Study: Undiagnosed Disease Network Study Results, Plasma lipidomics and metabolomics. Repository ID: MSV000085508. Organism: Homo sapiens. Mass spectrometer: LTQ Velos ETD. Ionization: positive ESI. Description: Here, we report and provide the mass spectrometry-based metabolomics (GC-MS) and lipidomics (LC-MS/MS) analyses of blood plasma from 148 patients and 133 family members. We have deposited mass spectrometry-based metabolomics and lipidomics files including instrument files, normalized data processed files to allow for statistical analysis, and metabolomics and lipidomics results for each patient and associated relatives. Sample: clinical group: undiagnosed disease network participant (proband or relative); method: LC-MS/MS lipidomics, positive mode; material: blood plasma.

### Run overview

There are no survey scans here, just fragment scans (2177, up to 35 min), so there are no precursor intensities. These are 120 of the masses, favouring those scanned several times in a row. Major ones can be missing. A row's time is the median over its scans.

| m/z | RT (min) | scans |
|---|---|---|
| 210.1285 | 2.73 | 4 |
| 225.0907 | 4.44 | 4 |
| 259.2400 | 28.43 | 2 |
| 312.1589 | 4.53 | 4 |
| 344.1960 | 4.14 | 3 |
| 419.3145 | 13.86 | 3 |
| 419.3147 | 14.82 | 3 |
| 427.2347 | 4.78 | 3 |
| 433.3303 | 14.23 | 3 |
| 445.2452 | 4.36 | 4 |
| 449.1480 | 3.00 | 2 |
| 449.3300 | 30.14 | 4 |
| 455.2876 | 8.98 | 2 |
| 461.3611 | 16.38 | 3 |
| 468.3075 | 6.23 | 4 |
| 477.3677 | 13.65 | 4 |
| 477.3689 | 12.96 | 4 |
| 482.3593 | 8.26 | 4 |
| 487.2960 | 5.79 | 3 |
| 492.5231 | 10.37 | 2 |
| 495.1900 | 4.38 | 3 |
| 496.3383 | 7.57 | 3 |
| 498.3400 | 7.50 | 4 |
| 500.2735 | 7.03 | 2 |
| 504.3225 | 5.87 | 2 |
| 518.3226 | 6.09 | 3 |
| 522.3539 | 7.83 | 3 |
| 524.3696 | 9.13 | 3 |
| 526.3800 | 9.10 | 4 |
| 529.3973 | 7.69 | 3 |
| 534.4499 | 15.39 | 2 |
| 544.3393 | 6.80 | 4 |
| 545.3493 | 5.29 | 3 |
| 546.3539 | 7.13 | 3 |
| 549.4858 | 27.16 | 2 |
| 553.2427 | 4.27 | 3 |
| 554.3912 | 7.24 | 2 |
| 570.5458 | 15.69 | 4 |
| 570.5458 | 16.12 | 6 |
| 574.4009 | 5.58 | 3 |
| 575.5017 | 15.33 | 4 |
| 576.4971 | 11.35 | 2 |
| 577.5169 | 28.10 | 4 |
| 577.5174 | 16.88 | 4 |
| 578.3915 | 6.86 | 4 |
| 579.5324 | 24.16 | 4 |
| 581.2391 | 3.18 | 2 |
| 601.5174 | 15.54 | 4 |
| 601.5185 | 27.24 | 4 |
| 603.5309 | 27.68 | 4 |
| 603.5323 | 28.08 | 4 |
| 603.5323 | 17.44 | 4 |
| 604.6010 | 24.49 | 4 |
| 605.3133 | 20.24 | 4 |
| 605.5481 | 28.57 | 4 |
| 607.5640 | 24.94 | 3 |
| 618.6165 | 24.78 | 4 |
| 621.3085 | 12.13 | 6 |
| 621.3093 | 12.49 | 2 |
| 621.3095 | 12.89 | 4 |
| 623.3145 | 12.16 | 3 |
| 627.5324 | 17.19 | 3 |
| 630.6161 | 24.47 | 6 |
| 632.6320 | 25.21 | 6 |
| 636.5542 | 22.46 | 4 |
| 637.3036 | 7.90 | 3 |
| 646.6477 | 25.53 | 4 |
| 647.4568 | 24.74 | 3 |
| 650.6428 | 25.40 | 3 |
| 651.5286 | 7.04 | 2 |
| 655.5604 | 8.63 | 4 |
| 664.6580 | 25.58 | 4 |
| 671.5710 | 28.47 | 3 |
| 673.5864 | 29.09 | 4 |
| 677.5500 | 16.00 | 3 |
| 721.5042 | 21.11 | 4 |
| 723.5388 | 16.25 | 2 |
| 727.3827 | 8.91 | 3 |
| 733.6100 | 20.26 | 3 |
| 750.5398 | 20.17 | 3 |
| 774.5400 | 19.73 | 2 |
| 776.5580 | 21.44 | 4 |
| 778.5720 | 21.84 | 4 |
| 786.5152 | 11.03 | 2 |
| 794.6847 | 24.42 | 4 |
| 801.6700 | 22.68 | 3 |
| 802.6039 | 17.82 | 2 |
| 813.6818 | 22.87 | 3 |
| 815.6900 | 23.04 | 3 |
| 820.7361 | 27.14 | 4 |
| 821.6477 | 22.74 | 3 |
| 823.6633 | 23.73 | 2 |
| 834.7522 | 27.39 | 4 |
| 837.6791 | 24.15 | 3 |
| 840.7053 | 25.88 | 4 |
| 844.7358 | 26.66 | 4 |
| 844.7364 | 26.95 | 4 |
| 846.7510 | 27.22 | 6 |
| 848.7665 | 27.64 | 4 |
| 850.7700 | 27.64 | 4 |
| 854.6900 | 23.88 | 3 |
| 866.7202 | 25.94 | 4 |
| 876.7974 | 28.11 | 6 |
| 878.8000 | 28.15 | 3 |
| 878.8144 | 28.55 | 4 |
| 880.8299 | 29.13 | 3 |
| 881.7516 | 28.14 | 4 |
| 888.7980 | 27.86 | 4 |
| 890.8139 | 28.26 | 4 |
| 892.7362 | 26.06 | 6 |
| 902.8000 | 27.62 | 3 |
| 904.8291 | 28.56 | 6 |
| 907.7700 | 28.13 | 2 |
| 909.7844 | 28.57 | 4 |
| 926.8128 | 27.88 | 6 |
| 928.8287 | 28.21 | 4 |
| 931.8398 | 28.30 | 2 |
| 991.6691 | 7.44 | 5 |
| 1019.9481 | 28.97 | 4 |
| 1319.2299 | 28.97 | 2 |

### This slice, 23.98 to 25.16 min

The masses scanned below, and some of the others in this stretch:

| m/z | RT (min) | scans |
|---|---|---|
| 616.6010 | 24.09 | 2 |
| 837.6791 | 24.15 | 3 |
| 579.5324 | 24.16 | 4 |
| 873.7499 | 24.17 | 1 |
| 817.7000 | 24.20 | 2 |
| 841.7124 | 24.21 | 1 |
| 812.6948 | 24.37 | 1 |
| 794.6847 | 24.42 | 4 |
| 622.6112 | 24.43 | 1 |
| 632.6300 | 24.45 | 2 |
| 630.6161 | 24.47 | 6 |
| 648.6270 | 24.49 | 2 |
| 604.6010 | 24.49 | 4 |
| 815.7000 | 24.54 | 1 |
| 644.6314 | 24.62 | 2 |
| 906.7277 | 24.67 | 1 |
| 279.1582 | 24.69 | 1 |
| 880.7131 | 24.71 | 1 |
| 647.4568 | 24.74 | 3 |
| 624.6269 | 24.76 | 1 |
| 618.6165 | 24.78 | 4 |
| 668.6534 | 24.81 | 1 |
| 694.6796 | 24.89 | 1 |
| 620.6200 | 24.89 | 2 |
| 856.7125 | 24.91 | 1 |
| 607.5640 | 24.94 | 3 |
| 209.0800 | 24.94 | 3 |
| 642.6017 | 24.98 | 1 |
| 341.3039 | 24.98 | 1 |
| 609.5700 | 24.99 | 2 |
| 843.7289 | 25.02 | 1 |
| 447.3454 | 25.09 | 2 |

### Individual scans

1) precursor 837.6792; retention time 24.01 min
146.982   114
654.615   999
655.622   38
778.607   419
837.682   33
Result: Probably SM 42:1;O2, C47H95N2O6P, as [M+Na]+. (p = 0.83).
Peak formulas, by exact mass:
- 146.982 = C2H5NaO4P+
- 778.607 = C44H86NNaO6P+ (loss of C3H9N)
- 837.682 = C47H95N2NaO6P+ (precursor)

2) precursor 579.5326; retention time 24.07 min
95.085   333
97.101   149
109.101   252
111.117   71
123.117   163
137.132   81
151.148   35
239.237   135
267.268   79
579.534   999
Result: Best ion formula, uncertain: C37H71O4+.
Peak formulas, by exact mass:
- 95.085 = C7H11+
- 97.101 = C7H13+
- 109.101 = C8H13+
- 111.117 = C8H15+
- 123.117 = C9H15+
- 137.132 = C10H17+
- 151.148 = C11H19+
- 239.237 = C16H31O+
- 267.268 = C18H35O+
- 579.534 = C37H71O4+ (precursor)

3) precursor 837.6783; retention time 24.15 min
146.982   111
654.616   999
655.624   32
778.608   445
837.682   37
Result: Probably SM 42:1;O2, C47H95N2O6P, as [M+Na]+. (p = 0.83).
Peak formulas, by exact mass:
- 146.982 = C2H5NaO4P+
- 778.608 = C44H86NNaO6P+ (loss of C3H9N)
- 837.682 = C47H95N2NaO6P+ (precursor)

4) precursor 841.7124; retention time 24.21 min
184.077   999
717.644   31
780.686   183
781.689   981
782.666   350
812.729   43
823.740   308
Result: Ion formula C49H98N2O6P+; adduct and structure open. This scan alone may not settle the call.

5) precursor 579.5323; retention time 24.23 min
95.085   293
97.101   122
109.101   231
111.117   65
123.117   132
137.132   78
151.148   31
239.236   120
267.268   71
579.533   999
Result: Ion formula C37H71O4+; adduct and structure open. (p = 1.00). Class: Glycerolipids.
Peak formulas, by exact mass:
- 95.085 = C7H11+
- 97.101 = C7H13+
- 109.101 = C8H13+
- 111.117 = C8H15+
- 123.117 = C9H15+
- 137.132 = C10H17+
- 151.148 = C11H19+
- 239.236 = C16H31O+
- 267.268 = C18H35O+
- 579.533 = C37H71O4+ (precursor)

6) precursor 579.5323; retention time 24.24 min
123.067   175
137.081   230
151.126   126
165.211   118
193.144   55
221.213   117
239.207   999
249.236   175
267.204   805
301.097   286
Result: Ion formula C37H71O4+; adduct and structure open. This scan alone may not settle the call.

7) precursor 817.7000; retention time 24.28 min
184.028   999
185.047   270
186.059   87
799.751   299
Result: Best ion formula, uncertain: C47H96N2O6P+. What was isolated is the M+2 isotope of that ion. (p = 0.51)

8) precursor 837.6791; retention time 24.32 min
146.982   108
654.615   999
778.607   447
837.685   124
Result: Probably SM 42:1;O2, C47H95N2O6P, as [M+Na]+. (p = 0.83).
Peak formulas, by exact mass:
- 146.982 = C2H5NaO4P+
- 778.607 = C44H86NNaO6P+ (loss of C3H9N)
- 837.685 = C47H95N2NaO6P+ (precursor)

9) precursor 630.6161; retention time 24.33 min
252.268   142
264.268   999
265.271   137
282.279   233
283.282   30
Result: Fragments are those of a ceramide. Mass fits Cer 18:1;O2/24:1, C42H81NO3, as [M+H-H2O]+. Double-bond positions are not determined.
Peak formulas, by exact mass:
- 252.268 = C17H34N+
- 264.268 = C18H34N+
- 282.279 = C18H36NO+

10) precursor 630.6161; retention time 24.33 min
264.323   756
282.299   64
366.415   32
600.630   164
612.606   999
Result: Probably Cer 42:2;O2, C42H81NO3, as [M+H-H2O]+. This scan alone may not settle the call. (p = 0.80).
Peak formulas, by exact mass:
- 612.606 = C42H78NO+ (loss of H2O)

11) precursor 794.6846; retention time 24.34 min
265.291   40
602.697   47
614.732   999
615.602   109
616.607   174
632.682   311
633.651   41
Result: Best ion formula, uncertain: C48H92NO7+. This scan alone may not settle the call. Much of the strong signal is not assigned to this ion.

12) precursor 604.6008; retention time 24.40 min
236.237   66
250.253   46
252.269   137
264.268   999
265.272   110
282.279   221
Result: [M+H-H2O]+ of Cer 18:1;O2/22:0, C40H79NO3 (rule-based lipid annotation). Double-bond positions are not determined.
Peak formulas, by exact mass:
- 236.237 = C16H30N+
- 250.253 = C17H32N+
- 252.269 = C17H34N+
- 264.268 = C18H34N+
- 282.279 = C18H36NO+

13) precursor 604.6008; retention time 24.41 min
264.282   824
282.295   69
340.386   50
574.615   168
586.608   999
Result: Likely inorganic or metal-containing ion. (p = 0.80)

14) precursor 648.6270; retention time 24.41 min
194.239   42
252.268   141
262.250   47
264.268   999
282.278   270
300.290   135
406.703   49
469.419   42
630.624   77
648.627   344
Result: Appears at about the same time as scan 9, and the two masses fit one molecule, C42H81NO3, as [M+H-H2O]+ there and [M+H]+ here. ceramide; Cer 18:1;O2/24:1; C42H81NO3; [M+H]+. Double-bond positions are not determined.
Peak formulas, by exact mass:
- 252.268 = C17H34N+
- 264.268 = C18H34N+
- 282.278 = C18H36NO+
- 300.290 = C18H38NO2+
- 648.627 = C42H82NO3+ (precursor)

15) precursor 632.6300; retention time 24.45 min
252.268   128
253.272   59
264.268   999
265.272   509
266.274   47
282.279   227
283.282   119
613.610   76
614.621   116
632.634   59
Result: [M+H-H2O]+ of Cer 18:1;O2/24:0, C42H83NO3 (rule-based lipid annotation).
Peak formulas, by exact mass:
- 252.268 = C17H34N+
- 264.268 = C18H34N+
- 282.279 = C18H36NO+
- 614.621 = C42H80NO+ (loss of H2O)
- 632.634 = C42H82NO2+ (precursor)

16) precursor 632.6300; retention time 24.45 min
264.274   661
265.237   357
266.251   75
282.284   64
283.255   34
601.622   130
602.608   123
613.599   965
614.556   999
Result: Ion formula C42H82NO2+; adduct and structure open. This scan alone may not settle the call. Much of the strong signal is not assigned to this ion.

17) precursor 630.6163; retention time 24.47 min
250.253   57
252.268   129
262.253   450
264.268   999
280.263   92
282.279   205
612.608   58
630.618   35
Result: ceramide; Cer 42:2;O2; C42H81NO3; [M+H-H2O]+.
Peak formulas, by exact mass:
- 250.253 = C17H32N+
- 252.268 = C17H34N+
- 262.253 = C18H32N+
- 264.268 = C18H34N+
- 280.263 = C18H34NO+
- 282.279 = C18H36NO+
- 612.608 = C42H78NO+ (loss of H2O)
- 630.618 = C42H80NO2+ (precursor)

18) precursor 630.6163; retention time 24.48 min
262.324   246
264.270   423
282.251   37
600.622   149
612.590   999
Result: Lipid: Cer 18:1;O2/24:1 (C42H81NO3, [M+H-H2O]+).

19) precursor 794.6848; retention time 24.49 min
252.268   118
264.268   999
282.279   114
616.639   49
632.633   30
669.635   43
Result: C48H92NO7+; most likely C48H93NO8 as [M+H-H2O]+. No structure assigned. (p = 0.99). Class: Sphingolipids.
Peak formulas, by exact mass:
- 252.268 = C17H34N+
- 264.268 = C18H34N+
- 282.279 = C18H36NO+
- 616.639 = C42H82NO+

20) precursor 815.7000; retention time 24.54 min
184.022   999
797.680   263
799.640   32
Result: Ion formula C47H96N2O6P+; adduct and structure open. This scan alone may not settle the call. Much of the strong signal is not assigned to this ion.

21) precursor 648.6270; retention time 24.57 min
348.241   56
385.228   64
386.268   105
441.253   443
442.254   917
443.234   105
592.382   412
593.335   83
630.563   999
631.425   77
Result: This mass peaks at the same time as that of scan 9, and together they fit one molecule, C42H81NO3, as [M+H-H2O]+ there and [M+H]+ here. So this ion is probably C42H82NO3+.

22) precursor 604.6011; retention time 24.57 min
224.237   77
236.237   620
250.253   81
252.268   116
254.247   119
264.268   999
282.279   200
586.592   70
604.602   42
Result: Level 3: Cer 40:1;O2 | C40H79NO3 | [M+H-H2O]+.
Peak formulas, by exact mass:
- 224.237 = C15H30N+
- 236.237 = C16H30N+
- 250.253 = C17H32N+
- 252.268 = C17H34N+
- 254.247 = C16H32NO+
- 264.268 = C18H34N+
- 282.279 = C18H36NO+
- 586.592 = C40H76NO+ (loss of H2O)
- 604.602 = C40H78NO2+ (precursor)

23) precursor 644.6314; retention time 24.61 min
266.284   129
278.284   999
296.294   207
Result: Ion formula C43H82NO2+; adduct and structure open. (p = 1.00). Class: Sphingolipids.
Peak formulas, by exact mass:
- 266.284 = C18H36N+
- 278.284 = C19H36N+
- 296.294 = C19H38NO+

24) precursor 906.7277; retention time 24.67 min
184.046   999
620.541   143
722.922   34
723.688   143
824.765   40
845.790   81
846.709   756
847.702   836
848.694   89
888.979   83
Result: Best ion formula, uncertain: C54H101NO7P+. This scan alone may not settle the call.

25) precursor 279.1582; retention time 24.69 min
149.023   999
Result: C16H23O4+; most likely C16H22O4 as [M+H]+. No structure assigned. (p = 0.72). Class: Benzene and substituted derivatives. This scan alone may not settle the call.
Possible structures for C16H22O4 [M+H]+ (probability):
- Dibutyl phthalate, CCCCOC(=O)c1ccccc1C(=O)OCCCC 25%
- Diisobutyl phthalate, CC(C)COC(=O)c1ccccc1C(=O)OCC(C)C 7%
- Octyl hydrogen phthalate, CCCCCCCCOC(=O)c1ccccc1C(=O)O 6%
- other 62%
Peak formulas, by exact mass:
- 149.023 = C8H5O3+

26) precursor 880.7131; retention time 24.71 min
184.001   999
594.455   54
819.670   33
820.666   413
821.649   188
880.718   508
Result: A weak lead: PC O-44:4, C52H98NO7P, [M+H]+. This scan alone may not settle the call. (p = 0.66).
Peak formulas, by exact mass:
- 184.001 = C3H7NO6P+
- 820.666 = C50H93O6P+•
- 880.718 = C52H99NO7P+ (precursor)

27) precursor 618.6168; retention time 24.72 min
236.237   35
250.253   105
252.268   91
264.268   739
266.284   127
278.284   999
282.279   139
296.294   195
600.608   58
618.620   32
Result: [M+H-H2O]+ of Cer 41:1;O2, C41H81NO3 (rule-based lipid annotation). Sum composition; the individual chains are not resolved.
Peak formulas, by exact mass:
- 250.253 = C17H32N+
- 252.268 = C17H34N+
- 264.268 = C18H34N+
- 266.284 = C18H36N+
- 278.284 = C19H36N+
- 282.279 = C18H36NO+
- 296.294 = C19H38NO+
- 600.608 = C41H78NO+ (loss of H2O)
- 618.620 = C41H80NO2+ (precursor)

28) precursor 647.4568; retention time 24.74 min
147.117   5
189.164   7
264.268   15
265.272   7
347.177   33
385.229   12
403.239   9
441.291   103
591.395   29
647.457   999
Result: C42H64O3P+; most likely C42H63O3P as [M+H]+. No structure assigned. (p = 0.96). Class: Benzene and substituted derivatives.
Possible structures for C42H63O3P [M+H]+ (probability):
- Irgafos 168, CC(C)(C)c1ccc(OP(Oc2ccc(C(C)(C)C)cc2C(C)(C)C)Oc2ccc(C(C)(C)C)cc2C(C)(C)C)c(C(C)(C)C)c1 42%
- tris(3,5-ditert-butylphenyl) phosphite, CC(C)(C)c1cc(OP(Oc2cc(C(C)(C)C)cc(C(C)(C)C)c2)Oc2cc(C(C)(C)C)cc(C(C)(C)C)c2)cc(C(C)(C)C)c1 3%
- other 55%
Peak formulas, by exact mass:
- 147.117 = C11H15+
- 189.164 = C14H21+
- 347.177 = C20H28O3P+
- 403.239 = C24H36O3P+
- 591.395 = C38H56O3P+ (loss of C4H8)
- 647.457 = C42H64O3P+ (precursor)

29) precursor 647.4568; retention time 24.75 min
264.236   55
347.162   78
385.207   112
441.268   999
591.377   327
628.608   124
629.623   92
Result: Ion formula C42H64O3P+; adduct and structure open. This scan alone may not settle the call.

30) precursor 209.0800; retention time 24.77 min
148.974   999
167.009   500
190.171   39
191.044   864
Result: Best ion formula, uncertain: C11H13O4+. Much of the strong signal is not assigned to this ion.

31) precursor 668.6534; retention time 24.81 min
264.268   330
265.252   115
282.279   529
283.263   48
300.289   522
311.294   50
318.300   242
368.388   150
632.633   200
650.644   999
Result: Probably Cer 42:0;O3, C42H85NO4, as [M+H]+. (p = 0.72).
Peak formulas, by exact mass:
- 264.268 = C18H34N+
- 265.252 = C18H33O+
- 282.279 = C18H36NO+
- 283.263 = C18H35O2+
- 300.289 = C18H38NO2+
- 311.294 = C20H39O2+
- 318.300 = C18H40NO3+
- 368.388 = C24H50NO+
- 632.633 = C42H82NO2+ (loss of 2 H2O)
- 650.644 = C42H84NO3+ (loss of H2O)

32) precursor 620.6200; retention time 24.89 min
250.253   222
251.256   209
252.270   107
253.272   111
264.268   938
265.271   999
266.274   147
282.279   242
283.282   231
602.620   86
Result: Best ion formula, uncertain: C41H80NO2+. What was isolated is the M+2 isotope of that ion.

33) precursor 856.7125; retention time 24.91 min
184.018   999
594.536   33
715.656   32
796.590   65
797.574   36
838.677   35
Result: Best ion formula, uncertain: C50H99NO7P+. This scan alone may not settle the call. Much of the strong signal is not assigned to this ion.

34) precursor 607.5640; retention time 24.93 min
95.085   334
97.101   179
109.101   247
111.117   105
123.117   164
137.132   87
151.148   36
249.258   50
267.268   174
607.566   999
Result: Ion formula C39H75O4+; adduct and structure open. (p = 1.00). Class: Glycerolipids.
Peak formulas, by exact mass:
- 95.085 = C7H11+
- 97.101 = C7H13+
- 109.101 = C8H13+
- 111.117 = C8H15+
- 123.117 = C9H15+
- 137.132 = C10H17+
- 151.148 = C11H19+
- 249.258 = C18H33+
- 267.268 = C18H35O+
- 607.566 = C39H75O4+ (precursor)

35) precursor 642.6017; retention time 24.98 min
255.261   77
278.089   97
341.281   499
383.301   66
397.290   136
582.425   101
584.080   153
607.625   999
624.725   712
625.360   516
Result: Best ion formula, uncertain: C39H80NO5+. This scan alone may not settle the call.

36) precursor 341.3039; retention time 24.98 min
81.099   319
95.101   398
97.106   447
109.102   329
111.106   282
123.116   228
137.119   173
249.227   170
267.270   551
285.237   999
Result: Best ion formula, uncertain: C21H41O3+. This scan alone may not settle the call. Much of the strong signal is not assigned to this ion.

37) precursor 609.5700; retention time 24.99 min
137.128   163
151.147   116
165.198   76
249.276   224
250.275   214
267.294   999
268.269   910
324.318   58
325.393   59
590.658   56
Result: Best ion formula, uncertain: C39H75O4+. What was isolated is the M+2 isotope of that ion.

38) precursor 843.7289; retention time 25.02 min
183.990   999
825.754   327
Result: Best ion formula, uncertain: C49H100N2O6P+. Much of the strong signal is not assigned to this ion.

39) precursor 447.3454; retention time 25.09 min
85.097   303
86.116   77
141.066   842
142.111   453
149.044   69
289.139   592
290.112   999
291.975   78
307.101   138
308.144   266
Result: Best ion formula, uncertain: C28H47O4+. This scan alone may not settle the call. Much of the strong signal is not assigned to this ion.

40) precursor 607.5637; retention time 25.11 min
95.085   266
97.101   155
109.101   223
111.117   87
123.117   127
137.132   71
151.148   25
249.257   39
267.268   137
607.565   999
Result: Ion formula C39H75O4+; adduct and structure open. (p = 1.00). Class: Glycerolipids.
Peak formulas, by exact mass:
- 95.085 = C7H11+
- 97.101 = C7H13+
- 109.101 = C8H13+
- 111.117 = C8H15+
- 123.117 = C9H15+
- 137.132 = C10H17+
- 151.148 = C11H19+
- 249.257 = C18H33+
- 267.268 = C18H35O+
- 607.565 = C39H75O4+ (precursor)

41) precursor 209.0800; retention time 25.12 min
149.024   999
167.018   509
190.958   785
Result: Ion formula C11H13O4+; adduct and structure open. This scan alone may not settle the call. Much of the strong signal is not assigned to this ion.

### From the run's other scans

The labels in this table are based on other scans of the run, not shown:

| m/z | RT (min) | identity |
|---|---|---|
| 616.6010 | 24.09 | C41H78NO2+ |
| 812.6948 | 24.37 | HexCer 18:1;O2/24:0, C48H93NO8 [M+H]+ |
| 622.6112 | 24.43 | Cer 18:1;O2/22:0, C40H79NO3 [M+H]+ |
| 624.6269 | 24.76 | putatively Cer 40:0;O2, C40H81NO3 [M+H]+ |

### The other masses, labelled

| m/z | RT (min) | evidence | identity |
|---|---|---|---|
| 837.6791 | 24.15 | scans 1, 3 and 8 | likely SM 42:1;O2, C47H95N2O6P [M+Na]+ |
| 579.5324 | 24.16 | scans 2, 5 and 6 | tentatively C37H71O4+ |
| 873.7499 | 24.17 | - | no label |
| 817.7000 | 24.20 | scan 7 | perhaps an isotope peak of C47H96N2O6P+ |
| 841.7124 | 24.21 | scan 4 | probably C49H98N2O6P+ |
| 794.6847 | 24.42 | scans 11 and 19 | probably C48H93NO8 [M+H-H2O]+ |
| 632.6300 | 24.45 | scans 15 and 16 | Cer 18:1;O2/24:0, C42H83NO3 [M+H-H2O]+ |
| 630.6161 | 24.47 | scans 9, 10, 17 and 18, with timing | probably [M+H-H2O]+ of the molecule that gives 648.6270 (Cer 18:1;O2/24:1) |
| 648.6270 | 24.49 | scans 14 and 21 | Cer 18:1;O2/24:1, C42H81NO3 [M+H]+ |
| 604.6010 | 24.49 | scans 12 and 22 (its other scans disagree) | Cer 18:1;O2/22:0, C40H79NO3 [M+H-H2O]+ |
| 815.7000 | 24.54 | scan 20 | probably C47H96N2O6P+ (the spectrum may be mixed) |
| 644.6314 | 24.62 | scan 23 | C43H82NO2+ |
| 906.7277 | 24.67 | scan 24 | tentatively C54H101NO7P+ |
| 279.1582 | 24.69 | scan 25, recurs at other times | probably C16H22O4 [M+H]+ (perhaps background, or a peak's tail) |
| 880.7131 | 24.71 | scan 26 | tentatively PC O-44:4, C52H98NO7P [M+H]+ |
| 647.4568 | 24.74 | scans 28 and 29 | probably C42H63O3P [M+H]+ |
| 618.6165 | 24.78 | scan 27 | Cer 41:1;O2, C41H81NO3 [M+H-H2O]+ |
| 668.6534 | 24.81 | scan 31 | likely Cer 42:0;O3, C42H85NO4 [M+H]+ |
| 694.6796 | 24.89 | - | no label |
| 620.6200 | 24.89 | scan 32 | perhaps an isotope peak of C41H80NO2+ |
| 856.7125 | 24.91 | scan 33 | tentatively C50H99NO7P+ (the spectrum may be mixed) |
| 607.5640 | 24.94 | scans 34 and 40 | C39H75O4+ |
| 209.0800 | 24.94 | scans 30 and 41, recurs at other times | tentatively C11H13O4+ (the spectrum may be mixed) (perhaps background, or a peak's tail) |
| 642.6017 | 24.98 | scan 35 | tentatively C39H80NO5+ |
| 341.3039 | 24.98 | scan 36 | tentatively C21H41O3+ (the spectrum may be mixed) |
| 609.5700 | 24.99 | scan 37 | perhaps an isotope peak of C39H75O4+ |
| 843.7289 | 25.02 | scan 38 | tentatively C49H100N2O6P+ (the spectrum may be mixed) |
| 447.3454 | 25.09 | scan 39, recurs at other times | tentatively C28H47O4+ (the spectrum may be mixed) (perhaps background, or a peak's tail) |

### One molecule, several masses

- At 24.49 min, 2 masses probably come from one molecule, Cer 18:1;O2/24:1 (C42H81NO3): 648.6270 [M+H]+ and 630.6161 [M+H-H2O]+.